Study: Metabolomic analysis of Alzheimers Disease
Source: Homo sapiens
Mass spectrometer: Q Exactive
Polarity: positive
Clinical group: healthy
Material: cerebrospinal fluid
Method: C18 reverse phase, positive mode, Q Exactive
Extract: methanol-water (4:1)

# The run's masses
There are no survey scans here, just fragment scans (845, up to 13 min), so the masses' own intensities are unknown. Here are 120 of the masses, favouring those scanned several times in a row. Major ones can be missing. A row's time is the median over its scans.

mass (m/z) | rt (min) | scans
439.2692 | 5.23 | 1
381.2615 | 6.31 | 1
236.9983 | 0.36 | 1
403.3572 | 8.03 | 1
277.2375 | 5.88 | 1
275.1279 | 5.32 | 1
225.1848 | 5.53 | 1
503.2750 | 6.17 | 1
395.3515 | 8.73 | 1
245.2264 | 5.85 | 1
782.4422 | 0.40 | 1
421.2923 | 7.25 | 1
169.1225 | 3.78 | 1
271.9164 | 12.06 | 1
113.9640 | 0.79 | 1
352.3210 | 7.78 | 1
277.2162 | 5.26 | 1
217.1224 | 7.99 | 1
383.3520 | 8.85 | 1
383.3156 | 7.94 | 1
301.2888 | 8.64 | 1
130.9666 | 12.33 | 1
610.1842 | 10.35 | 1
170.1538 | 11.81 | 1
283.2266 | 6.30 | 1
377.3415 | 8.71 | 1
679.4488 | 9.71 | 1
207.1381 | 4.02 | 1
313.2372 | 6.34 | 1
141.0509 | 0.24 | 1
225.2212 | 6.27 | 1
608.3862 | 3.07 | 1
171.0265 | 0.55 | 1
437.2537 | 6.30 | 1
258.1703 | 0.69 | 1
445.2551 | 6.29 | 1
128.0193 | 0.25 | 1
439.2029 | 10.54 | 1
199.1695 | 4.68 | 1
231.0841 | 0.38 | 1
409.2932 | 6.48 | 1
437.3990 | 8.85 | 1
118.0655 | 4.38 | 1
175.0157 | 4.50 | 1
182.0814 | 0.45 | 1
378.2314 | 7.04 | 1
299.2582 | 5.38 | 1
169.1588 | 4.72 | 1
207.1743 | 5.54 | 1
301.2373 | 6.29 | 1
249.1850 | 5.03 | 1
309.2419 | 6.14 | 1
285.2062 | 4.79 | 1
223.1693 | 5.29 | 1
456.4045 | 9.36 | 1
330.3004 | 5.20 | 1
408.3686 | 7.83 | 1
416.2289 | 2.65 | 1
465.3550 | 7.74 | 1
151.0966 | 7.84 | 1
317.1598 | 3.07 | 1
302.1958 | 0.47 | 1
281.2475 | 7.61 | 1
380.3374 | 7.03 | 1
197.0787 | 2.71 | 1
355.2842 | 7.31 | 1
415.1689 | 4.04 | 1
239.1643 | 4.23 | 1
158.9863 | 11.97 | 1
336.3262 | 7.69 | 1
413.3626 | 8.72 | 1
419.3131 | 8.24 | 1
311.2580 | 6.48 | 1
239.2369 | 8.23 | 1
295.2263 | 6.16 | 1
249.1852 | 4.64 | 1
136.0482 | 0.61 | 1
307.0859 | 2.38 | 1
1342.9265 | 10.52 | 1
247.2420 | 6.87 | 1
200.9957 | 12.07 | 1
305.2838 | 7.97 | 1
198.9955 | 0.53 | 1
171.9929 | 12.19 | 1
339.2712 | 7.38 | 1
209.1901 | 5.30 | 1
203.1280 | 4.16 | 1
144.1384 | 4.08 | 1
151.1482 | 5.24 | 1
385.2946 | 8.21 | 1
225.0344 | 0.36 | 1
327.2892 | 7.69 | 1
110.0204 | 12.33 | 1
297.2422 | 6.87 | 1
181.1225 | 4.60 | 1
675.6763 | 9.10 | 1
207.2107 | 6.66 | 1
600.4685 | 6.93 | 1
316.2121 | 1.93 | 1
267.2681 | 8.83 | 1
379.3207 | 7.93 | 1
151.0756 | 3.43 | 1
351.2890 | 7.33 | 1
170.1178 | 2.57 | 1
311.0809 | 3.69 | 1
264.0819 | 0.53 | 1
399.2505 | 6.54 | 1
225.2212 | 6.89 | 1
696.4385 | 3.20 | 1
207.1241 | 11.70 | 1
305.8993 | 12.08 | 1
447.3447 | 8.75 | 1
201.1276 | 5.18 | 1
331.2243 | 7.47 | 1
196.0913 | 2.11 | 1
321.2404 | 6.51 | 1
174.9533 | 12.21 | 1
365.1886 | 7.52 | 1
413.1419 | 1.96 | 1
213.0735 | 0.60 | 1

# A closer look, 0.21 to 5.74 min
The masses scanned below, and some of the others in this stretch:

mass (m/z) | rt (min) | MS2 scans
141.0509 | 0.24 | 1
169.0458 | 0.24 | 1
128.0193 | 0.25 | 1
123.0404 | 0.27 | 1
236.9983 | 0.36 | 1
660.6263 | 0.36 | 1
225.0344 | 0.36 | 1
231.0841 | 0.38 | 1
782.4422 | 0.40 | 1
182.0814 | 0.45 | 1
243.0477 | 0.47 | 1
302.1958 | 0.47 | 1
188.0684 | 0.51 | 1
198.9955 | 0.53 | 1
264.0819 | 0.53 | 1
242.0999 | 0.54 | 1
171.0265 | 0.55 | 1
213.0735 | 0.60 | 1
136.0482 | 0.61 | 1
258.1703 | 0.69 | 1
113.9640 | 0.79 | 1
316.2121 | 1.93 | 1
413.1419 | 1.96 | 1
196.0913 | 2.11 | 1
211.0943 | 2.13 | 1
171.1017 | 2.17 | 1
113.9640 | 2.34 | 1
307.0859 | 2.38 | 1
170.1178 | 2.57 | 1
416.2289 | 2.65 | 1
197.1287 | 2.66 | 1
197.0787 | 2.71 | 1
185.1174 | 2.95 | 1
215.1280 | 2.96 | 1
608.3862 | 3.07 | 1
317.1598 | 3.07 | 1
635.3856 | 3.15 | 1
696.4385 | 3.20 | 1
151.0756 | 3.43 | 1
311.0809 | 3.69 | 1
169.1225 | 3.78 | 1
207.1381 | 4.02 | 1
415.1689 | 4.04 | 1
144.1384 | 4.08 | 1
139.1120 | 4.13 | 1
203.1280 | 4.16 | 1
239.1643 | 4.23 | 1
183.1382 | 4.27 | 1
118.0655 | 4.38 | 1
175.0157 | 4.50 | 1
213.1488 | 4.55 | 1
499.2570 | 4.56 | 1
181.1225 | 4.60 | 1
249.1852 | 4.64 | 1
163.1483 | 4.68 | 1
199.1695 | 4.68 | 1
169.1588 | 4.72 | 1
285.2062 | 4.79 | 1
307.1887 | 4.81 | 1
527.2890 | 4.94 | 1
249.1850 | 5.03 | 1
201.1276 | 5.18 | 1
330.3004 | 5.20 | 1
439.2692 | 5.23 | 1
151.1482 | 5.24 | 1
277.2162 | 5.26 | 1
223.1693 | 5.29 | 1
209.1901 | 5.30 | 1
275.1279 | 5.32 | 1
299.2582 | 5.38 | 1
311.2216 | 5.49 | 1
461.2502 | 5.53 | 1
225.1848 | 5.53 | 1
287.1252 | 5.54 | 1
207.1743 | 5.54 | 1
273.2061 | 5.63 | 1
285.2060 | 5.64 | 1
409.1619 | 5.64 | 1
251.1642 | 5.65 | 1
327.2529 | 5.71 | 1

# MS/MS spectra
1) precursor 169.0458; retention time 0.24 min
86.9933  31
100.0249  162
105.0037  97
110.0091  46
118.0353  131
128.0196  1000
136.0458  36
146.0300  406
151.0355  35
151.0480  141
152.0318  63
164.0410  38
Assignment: Likely magnesium adduct ion: MgC5H9N2O3+. Confidence 0.93.

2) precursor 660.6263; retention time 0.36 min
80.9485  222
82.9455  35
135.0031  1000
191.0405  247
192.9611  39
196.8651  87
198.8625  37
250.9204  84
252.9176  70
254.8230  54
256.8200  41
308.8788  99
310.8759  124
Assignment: Reads as inorganic or metal-containing ion. Confidence 0.80.

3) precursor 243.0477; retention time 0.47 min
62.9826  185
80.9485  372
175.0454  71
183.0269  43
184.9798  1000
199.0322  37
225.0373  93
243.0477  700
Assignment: Composition C8H12NaO7+; not identified further. This ion alone may not settle the call. Some main peaks are unassigned, so the spectrum may be mixed.

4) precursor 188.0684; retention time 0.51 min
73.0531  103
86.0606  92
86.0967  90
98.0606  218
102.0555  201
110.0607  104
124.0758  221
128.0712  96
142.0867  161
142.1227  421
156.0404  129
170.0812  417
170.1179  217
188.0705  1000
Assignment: Fragments with one fitting formula: 124.0758 C7H10NO+, 110.0607 C6H8NO+, 102.0555 C4H8NO2+, 98.0606 C5H8NO+, 86.0606 C4H8NO+.

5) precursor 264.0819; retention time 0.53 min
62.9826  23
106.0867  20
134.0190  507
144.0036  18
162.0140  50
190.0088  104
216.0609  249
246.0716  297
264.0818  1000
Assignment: Mass differences fit H2O to 246.0716. Ranked ion formulas (unconfirmed): C10H19NO3PS+, score 0.08.

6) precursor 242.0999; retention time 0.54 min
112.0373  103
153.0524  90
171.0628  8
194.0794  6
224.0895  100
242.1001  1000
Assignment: pantothenic acid, C9H17NO5, [M+Na]+, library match (level 2). SMILES CC(C)(CO)C(O)C(=O)NCCC(=O)O Regioisomers cannot be ruled out by MS2.
Peak formulas, by exact mass: 112.0373 C3H7NNaO2+; 153.0524 C6H10NaO3+ (C3H7NO2 lost); 171.0628 C6H12NaO4+ (C3H5NO lost); 194.0794 C8H13NNaO3+ (CH4O2 lost); 224.0895 C9H15NNaO4+ (H2O lost); 242.1001 C9H17NNaO5+ precursor

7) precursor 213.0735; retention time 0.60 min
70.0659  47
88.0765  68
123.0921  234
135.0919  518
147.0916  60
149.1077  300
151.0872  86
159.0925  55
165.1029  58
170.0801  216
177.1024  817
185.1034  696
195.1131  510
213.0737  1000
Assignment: Fragments with one fitting formula: 70.0659 C4H8N+.

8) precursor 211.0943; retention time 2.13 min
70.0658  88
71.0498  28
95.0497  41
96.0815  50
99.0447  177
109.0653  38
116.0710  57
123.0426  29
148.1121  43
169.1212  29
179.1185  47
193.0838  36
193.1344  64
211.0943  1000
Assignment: Mass differences fit H2O to 193.0838. Fragments with one fitting formula: 116.0710 C5H10NO2+, 99.0447 C5H7O2+, 71.0498 C4H7O+, 70.0658 C4H8N+. Possible markers: 70.0658 (proline immonium).

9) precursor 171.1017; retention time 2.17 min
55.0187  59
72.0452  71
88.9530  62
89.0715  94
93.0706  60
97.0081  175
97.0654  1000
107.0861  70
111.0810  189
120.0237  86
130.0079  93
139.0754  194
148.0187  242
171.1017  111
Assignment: C9H15O3+; most likely C9H14O3 as [M+H]+. No structure assigned. Confidence 0.78.
Peak formulas, by exact mass: 55.0187 C3H3O+; 93.0706 C7H9+ (C2H6O3 lost); 97.0654 C6H9O+ (C3H6O2 lost); 107.0861 C8H11+ (CH2O2 + H2O lost); 111.0810 C7H11O+ (C2H4O2 lost); 139.0754 C8H11O2+ (CH4O lost); 171.1017 C9H15O3+ precursor

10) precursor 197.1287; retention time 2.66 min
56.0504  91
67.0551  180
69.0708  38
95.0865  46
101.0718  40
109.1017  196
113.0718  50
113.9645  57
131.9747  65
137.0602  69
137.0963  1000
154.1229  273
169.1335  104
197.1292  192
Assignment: C10H17N2O2+; most likely C10H16N2O2 as [M+H]+. No structure assigned. Confidence 0.81.
Peak formulas, by exact mass: 56.0504 C3H6N+; 67.0551 C5H7+; 95.0865 C7H11+; 109.1017 C8H13+ (C2H4N2O2 lost); 113.0718 C5H9N2O+ (C5H8O lost); 137.0602 C8H9O2+ (C2H8N2 lost); 137.0963 C9H13O+ (CH4N2O lost); 154.1229 C9H16NO+ (HNCO lost); 169.1335 C9H17N2O+ (CO lost); 197.1292 C10H17N2O2+ precursor

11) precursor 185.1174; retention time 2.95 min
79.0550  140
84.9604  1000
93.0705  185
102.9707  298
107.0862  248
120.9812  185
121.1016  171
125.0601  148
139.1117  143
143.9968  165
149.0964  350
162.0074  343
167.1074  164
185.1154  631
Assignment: Mass differences fit H2O to 167.1074, 2 H2O to 149.0964, CH2O2 to 139.1117. Fragments with one fitting formula: 167.1074 C10H15O2+, 125.0601 C7H9O2+, 107.0862 C8H11+, 93.0705 C7H9+, 79.0550 C6H7+.

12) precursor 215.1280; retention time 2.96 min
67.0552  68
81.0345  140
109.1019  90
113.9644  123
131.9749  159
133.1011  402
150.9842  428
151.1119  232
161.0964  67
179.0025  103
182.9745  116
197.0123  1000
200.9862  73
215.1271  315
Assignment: Composition C11H19O4+; not identified further. This ion alone may not settle the call. Some main peaks are unassigned, so the spectrum may be mixed.

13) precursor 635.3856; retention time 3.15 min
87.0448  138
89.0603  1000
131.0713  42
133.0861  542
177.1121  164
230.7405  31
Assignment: Likely HO-PEG14-OH, OCCOCCOCCOCCOCCOCCOCCOCCOCCOCCOCCOCCOCCOCCO (C28H58O15, [M+H]+). Confidence 0.83. Likely class: Organooxygen compounds.
Peak formulas, by exact mass: 87.0448 C4H7O2+; 89.0603 C4H9O2+ (piece *CCOCCO); 131.0713 C6H11O3+; 133.0861 C6H13O3+ (piece *CCOCCOCCO); 177.1121 C8H17O4+ (piece *CCOCCOCCOCCO)
Ranked candidates for C28H58O15 [M+H]+: 0.83 HO-PEG14-OH, OCCOCCOCCOCCOCCOCCOCCOCCOCCOCCOCCOCCOCCOCCO; 0.17 none of these

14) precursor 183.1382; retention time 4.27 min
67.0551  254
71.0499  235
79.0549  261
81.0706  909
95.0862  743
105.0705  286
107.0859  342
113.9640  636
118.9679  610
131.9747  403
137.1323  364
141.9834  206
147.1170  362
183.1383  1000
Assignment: C11H19O2+; most likely C11H18O2 as [M+H]+. No structure assigned. Confidence 0.73.
Peak formulas, by exact mass: 67.0551 C5H7+; 71.0499 C4H7O+; 79.0549 C6H7+; 81.0706 C6H9+; 95.0862 C7H11+ (C4H8O2 lost); 105.0705 C8H9+; 107.0859 C8H11+ (C3H8O2 lost); 137.1323 C10H17+ (CH2O2 lost); 147.1170 C11H15+ (2 H2O lost); 183.1383 C11H19O2+ precursor

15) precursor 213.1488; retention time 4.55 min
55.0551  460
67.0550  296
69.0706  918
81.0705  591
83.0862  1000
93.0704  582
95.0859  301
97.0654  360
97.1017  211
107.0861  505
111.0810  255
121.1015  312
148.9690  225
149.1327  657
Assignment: [M+H-H2O]+, C12H22O4, O=C(O)CCCCCCCCCCC(=O)O, Dodecanedioic acid [level 2] In shorthand, FA 12:1;O2. The spectrum does not place double bonds or branches.
Peak formulas, by exact mass: 55.0551 C4H7+; 67.0550 C5H7+; 69.0706 C5H9+; 81.0705 C6H9+; 83.0862 C6H11+; 93.0704 C7H9+; 95.0859 C7H11+; 97.0654 C6H9O+; 97.1017 C7H13+; 107.0861 C8H11+; 111.0810 C7H11O+; 149.1327 C11H17+ (CH2O2 + H2O lost)

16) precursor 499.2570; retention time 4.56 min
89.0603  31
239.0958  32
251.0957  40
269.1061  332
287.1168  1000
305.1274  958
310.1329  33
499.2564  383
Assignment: Ranked ion formulas (unconfirmed): C29H36N2NaO4+, score 0.26.

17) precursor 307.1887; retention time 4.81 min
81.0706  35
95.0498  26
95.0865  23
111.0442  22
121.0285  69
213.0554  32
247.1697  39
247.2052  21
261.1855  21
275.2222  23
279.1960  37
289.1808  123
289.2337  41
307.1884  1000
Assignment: Composition C16H28NaO4+; not identified further. This ion alone may not settle the call. Confidence 0.94.
Peak formulas, by exact mass: 81.0706 C6H9+; 95.0498 C6H7O+; 95.0865 C7H11+; 111.0442 C6H7O2+; 121.0285 C7H5O2+; 247.1697 C16H23O2+; 307.1884 C16H28NaO4+ precursor

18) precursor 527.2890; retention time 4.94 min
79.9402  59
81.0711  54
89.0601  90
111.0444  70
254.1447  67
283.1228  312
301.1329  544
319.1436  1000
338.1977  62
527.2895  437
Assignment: Fragments with one fitting formula: 111.0444 C6H7O2+, 89.0601 C4H9O2+.

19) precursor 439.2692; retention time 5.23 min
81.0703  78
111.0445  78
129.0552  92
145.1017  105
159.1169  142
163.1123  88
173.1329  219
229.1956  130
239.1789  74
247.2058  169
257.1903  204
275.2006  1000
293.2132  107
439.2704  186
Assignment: Best ion formula, uncertain: C24H39O7+. Confidence 0.78.
Peak formulas, by exact mass: 81.0703 C6H9+; 111.0445 C6H7O2+; 129.0552 C6H9O3+; 145.1017 C11H13+; 159.1169 C12H15+; 163.1123 C11H15O+; 173.1329 C13H17+; 229.1956 C17H25+; 247.2058 C17H27O+; 257.1903 C18H25O+; 293.2132 C18H29O3+; 439.2704 C24H39O7+ precursor

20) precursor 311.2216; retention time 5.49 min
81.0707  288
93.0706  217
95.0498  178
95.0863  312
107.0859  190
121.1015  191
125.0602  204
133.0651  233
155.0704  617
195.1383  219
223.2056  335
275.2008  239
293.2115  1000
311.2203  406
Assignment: Composition C18H31O4+; not identified further. Confidence 0.98.
Peak formulas, by exact mass: 81.0707 C6H9+; 93.0706 C7H9+; 95.0498 C6H7O+; 95.0863 C7H11+; 107.0859 C8H11+; 125.0602 C7H9O2+; 133.0651 C9H9O+; 155.0704 C8H11O3+; 195.1383 C12H19O2+; 223.2056 C15H27O+ (C3H4O3 lost); 275.2008 C18H27O2+ (2 H2O lost); 293.2115 C18H29O3+ (H2O lost); 311.2203 C18H31O4+ precursor

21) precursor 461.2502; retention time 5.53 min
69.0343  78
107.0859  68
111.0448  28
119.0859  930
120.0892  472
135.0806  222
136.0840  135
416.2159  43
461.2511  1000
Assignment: Fragments with one fitting formula: 135.0806 C9H11O+, 119.0859 C9H11+, 107.0859 C8H11+.

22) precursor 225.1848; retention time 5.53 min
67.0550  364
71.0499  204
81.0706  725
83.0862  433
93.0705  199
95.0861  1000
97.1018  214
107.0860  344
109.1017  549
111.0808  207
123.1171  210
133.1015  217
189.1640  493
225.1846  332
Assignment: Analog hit: 12-Hydroxy lauric acid | O=C(O)CCCCCCCCCCCO | [M+H-H2O]+ | delta +26.0157 | +C2H2. That gives C14H25O2+. Likely change: C2H2 more (two carbons and a double bond). The scaffold is a hypothesis.
Peak formulas, by exact mass: 67.0550 C5H7+; 71.0499 C4H7O+; 81.0706 C6H9+; 83.0862 C6H11+; 93.0705 C7H9+; 95.0861 C7H11+; 97.1018 C7H13+; 107.0860 C8H11+; 109.1017 C8H13+; 111.0808 C7H11O+; 189.1640 C14H21+ (2 H2O lost); 225.1846 C14H25O2+ precursor

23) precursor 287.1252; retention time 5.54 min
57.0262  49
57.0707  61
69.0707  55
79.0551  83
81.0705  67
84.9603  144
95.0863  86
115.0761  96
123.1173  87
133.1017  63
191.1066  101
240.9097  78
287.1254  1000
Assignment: Best ion formula, uncertain: C15H20NaO4+. The call may need more than this one scan. Confidence 0.53.
Peak formulas, by exact mass: 57.0707 C4H9+; 69.0707 C5H9+; 79.0551 C6H7+; 81.0705 C6H9+; 95.0863 C7H11+; 115.0761 C6H11O2+; 133.1017 C10H13+; 191.1066 C12H15O2+ (C3H5NaO2 lost); 287.1254 C15H20NaO4+ precursor

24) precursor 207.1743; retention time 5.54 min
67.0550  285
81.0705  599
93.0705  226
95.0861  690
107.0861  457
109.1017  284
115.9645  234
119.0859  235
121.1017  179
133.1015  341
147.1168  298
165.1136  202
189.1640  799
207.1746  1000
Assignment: Composition C14H23O+; not identified further. Confidence 1.00.
Peak formulas, by exact mass: 67.0550 C5H7+; 81.0705 C6H9+; 93.0705 C7H9+; 95.0861 C7H11+; 107.0861 C8H11+; 109.1017 C8H13+ (C6H10O lost); 119.0859 C9H11+ (C5H12O lost); 133.1015 C10H13+ (C4H10O lost); 147.1168 C11H15+ (C3H8O lost); 189.1640 C14H21+ (H2O lost); 207.1746 C14H23O+ precursor

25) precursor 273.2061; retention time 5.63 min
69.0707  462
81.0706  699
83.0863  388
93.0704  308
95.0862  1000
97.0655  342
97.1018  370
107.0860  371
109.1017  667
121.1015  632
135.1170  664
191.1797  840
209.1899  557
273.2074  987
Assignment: C15H29O4+; most likely C15H28O4 as [M+H]+. No structure assigned. Confidence 0.99.
Peak formulas, by exact mass: 69.0707 C5H9+; 81.0706 C6H9+; 83.0863 C6H11+; 93.0704 C7H9+; 95.0862 C7H11+; 97.0655 C6H9O+; 97.1018 C7H13+; 107.0860 C8H11+; 109.1017 C8H13+; 135.1170 C10H15+; 191.1797 C14H23+; 209.1899 C14H25O+ (CH2O2 + H2O lost); 273.2074 C15H29O4+ precursor
Ranked candidates for C15H28O4 [M+H]+: 0.46 Pentadecanedioic acid, O=C(O)CCCCCCCCCCCCCC(=O)O; 0.54 none of these

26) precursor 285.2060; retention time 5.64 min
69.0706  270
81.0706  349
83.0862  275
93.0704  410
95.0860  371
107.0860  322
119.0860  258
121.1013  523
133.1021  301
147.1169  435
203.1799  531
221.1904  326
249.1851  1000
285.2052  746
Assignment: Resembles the [M+H]+ spectrum of a known compound (O=C(O)CCCCCCCCCCC(=O)CCCCC(=O)O, m/z 315.2166); the precursor differs by -CH2O. So [M+H]+ of C16H28O4. The scaffold is a hypothesis.
Peak formulas, by exact mass: 69.0706 C5H9+; 81.0706 C6H9+; 83.0862 C6H11+; 93.0704 C7H9+; 95.0860 C7H11+; 107.0860 C8H11+; 119.0860 C9H11+; 133.1021 C10H13+; 147.1169 C11H15+; 203.1799 C15H23+; 221.1904 C15H25O+ (CH2O2 + H2O lost); 249.1851 C16H25O2+ (2 H2O lost); 285.2052 C16H29O4+ precursor

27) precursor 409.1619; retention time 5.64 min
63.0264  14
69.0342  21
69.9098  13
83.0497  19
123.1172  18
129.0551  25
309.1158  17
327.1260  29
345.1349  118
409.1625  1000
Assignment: Best ion formula, uncertain: C22H26NaO6+. Confidence 0.71.
Peak formulas, by exact mass: 69.0342 C4H5O+; 83.0497 C5H7O+; 129.0551 C6H9O3+; 345.1349 C19H21O6+ (C3H5Na lost); 409.1625 C22H26NaO6+ precursor
Ranked candidates for C22H26O6 [M+Na]+: 0.11 C=C1CC(OC(=O)C(C)=CC)C2C(=C)C(=O)OC2C2C(=C)C(OC(C)=O)CC12; 0.89 none of these

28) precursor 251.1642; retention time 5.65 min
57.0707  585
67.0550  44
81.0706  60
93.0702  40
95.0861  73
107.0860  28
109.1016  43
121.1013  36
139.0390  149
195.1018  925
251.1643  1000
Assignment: C15H23O3+; most likely C15H22O3 as [M+H]+. No structure assigned. Confidence 0.99.
Peak formulas, by exact mass: 57.0707 C4H9+; 67.0550 C5H7+; 81.0706 C6H9+; 93.0702 C7H9+; 95.0861 C7H11+; 109.1016 C8H13+; 139.0390 C7H7O3+; 195.1018 C11H15O3+ (C4H8 lost); 251.1643 C15H23O3+ precursor
Ranked candidates for C15H22O3 [M+H]+: 0.15 3,5-Di-Tert-Butyl-4-Hydroxybenzoic Acid, CC(C)(C)c1cc(C(=O)O)cc(C(C)(C)C)c1O; 0.85 none of these

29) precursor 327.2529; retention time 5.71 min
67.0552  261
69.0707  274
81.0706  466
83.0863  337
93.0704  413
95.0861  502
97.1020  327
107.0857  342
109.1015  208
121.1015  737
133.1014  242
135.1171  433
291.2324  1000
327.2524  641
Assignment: [M+H]+ of C19H34O4. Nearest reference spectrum Neodihydroprotolichesterinic acid, CC1C(=O)OC(CCCCCCCCCC(C)(C)C)C1C(=O)O; the fit is partial, so an isomer is as likely. Alternative with the same formula: Nephromopsic acid (CCCCCCCCCCCCCC1OC(=O)C(C)C1C(=O)O).
Peak formulas, by exact mass: 67.0552 C5H7+; 69.0707 C5H9+; 81.0706 C6H9+; 83.0863 C6H11+; 93.0704 C7H9+; 95.0861 C7H11+; 97.1020 C7H13+; 107.0857 C8H11+; 109.1015 C8H13+; 133.1014 C10H13+; 135.1171 C10H15+; 291.2324 C19H31O2+ (2 H2O lost); 327.2524 C19H35O4+ precursor

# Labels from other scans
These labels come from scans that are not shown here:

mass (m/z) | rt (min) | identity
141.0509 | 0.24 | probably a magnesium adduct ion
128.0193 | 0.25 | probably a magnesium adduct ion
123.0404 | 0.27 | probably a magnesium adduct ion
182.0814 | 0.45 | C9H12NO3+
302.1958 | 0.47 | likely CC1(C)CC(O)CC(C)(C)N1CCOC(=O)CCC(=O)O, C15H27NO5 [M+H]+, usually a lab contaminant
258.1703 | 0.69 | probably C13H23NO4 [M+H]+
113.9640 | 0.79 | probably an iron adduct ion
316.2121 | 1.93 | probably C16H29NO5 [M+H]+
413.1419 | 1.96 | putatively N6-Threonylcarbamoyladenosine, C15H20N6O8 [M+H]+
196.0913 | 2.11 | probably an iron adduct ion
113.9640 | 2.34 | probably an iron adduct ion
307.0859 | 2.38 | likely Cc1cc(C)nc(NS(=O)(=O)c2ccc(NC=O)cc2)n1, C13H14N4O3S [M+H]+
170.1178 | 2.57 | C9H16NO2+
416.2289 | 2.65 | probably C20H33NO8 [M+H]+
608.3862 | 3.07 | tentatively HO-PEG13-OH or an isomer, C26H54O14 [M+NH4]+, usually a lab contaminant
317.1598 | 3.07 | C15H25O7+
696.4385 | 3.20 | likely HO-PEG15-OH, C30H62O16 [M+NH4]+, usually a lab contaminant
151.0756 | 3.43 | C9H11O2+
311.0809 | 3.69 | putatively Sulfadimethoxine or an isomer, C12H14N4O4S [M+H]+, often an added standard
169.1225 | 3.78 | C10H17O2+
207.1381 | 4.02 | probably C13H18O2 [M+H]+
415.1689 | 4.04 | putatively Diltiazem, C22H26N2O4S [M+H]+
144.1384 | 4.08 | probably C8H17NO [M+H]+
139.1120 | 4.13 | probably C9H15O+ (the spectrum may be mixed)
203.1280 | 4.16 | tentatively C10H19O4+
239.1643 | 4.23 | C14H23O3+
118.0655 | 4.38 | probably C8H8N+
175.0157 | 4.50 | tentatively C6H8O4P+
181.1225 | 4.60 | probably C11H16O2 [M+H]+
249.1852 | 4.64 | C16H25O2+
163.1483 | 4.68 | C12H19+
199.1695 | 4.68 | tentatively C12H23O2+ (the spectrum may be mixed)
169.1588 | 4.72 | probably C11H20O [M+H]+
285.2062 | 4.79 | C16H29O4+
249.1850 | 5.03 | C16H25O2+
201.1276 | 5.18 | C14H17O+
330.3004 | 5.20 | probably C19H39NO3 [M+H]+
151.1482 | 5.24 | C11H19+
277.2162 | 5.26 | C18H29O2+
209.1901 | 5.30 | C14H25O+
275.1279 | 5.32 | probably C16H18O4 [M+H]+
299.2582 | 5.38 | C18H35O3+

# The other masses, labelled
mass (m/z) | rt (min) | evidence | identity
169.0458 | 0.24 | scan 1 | probably a magnesium adduct ion
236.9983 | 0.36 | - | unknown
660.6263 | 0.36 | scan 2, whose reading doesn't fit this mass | unknown
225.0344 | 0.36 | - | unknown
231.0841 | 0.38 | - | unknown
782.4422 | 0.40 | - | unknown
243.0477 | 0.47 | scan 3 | probably C8H12NaO7+ (the spectrum may be mixed)
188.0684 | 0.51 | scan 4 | unknown
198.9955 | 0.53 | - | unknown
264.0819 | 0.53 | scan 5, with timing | probably [M+2Na-H]+ of the molecule that gives 242.0999 (putatively pantothenic acid)
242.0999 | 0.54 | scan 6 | putatively pantothenic acid, C9H17NO5 [M+Na]+
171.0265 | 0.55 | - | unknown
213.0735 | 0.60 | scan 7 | unknown
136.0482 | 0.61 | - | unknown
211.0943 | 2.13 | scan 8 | unknown
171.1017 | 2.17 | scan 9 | probably C9H14O3 [M+H]+
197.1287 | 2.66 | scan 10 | probably C10H16N2O2 [M+H]+
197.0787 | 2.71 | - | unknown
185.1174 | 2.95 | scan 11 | unknown
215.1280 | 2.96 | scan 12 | probably C11H19O4+ (the spectrum may be mixed)
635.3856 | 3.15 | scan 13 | likely HO-PEG14-OH, C28H58O15 [M+H]+, usually a lab contaminant
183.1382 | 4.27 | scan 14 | probably C11H18O2 [M+H]+
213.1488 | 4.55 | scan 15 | putatively Dodecanedioic acid or an isomer, C12H22O4 [M+H-H2O]+
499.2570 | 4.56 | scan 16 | unknown
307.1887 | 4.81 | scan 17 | probably C16H28NaO4+
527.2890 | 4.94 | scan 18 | unknown
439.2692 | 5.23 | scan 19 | tentatively C24H39O7+
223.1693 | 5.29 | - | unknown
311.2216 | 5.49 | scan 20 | C18H31O4+
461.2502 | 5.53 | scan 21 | unknown
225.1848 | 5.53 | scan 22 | C14H25O2+
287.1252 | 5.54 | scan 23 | tentatively C15H20NaO4+
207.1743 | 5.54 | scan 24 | C14H23O+
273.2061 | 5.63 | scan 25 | probably C15H28O4 [M+H]+
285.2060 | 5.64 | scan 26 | probably C16H28O4 [M+H]+
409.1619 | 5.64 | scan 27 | tentatively C22H26NaO6+
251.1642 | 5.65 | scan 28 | probably C15H22O3 [M+H]+
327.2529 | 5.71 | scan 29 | tentatively Neodihydroprotolichesterinic acid or an isomer, C19H34O4 [M+H]+

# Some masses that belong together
- At 0.54 min, 2 masses probably come from one molecule, putatively pantothenic acid (C9H17NO5): 242.0999 [M+Na]+ and 264.0819 [M+2Na-H]+.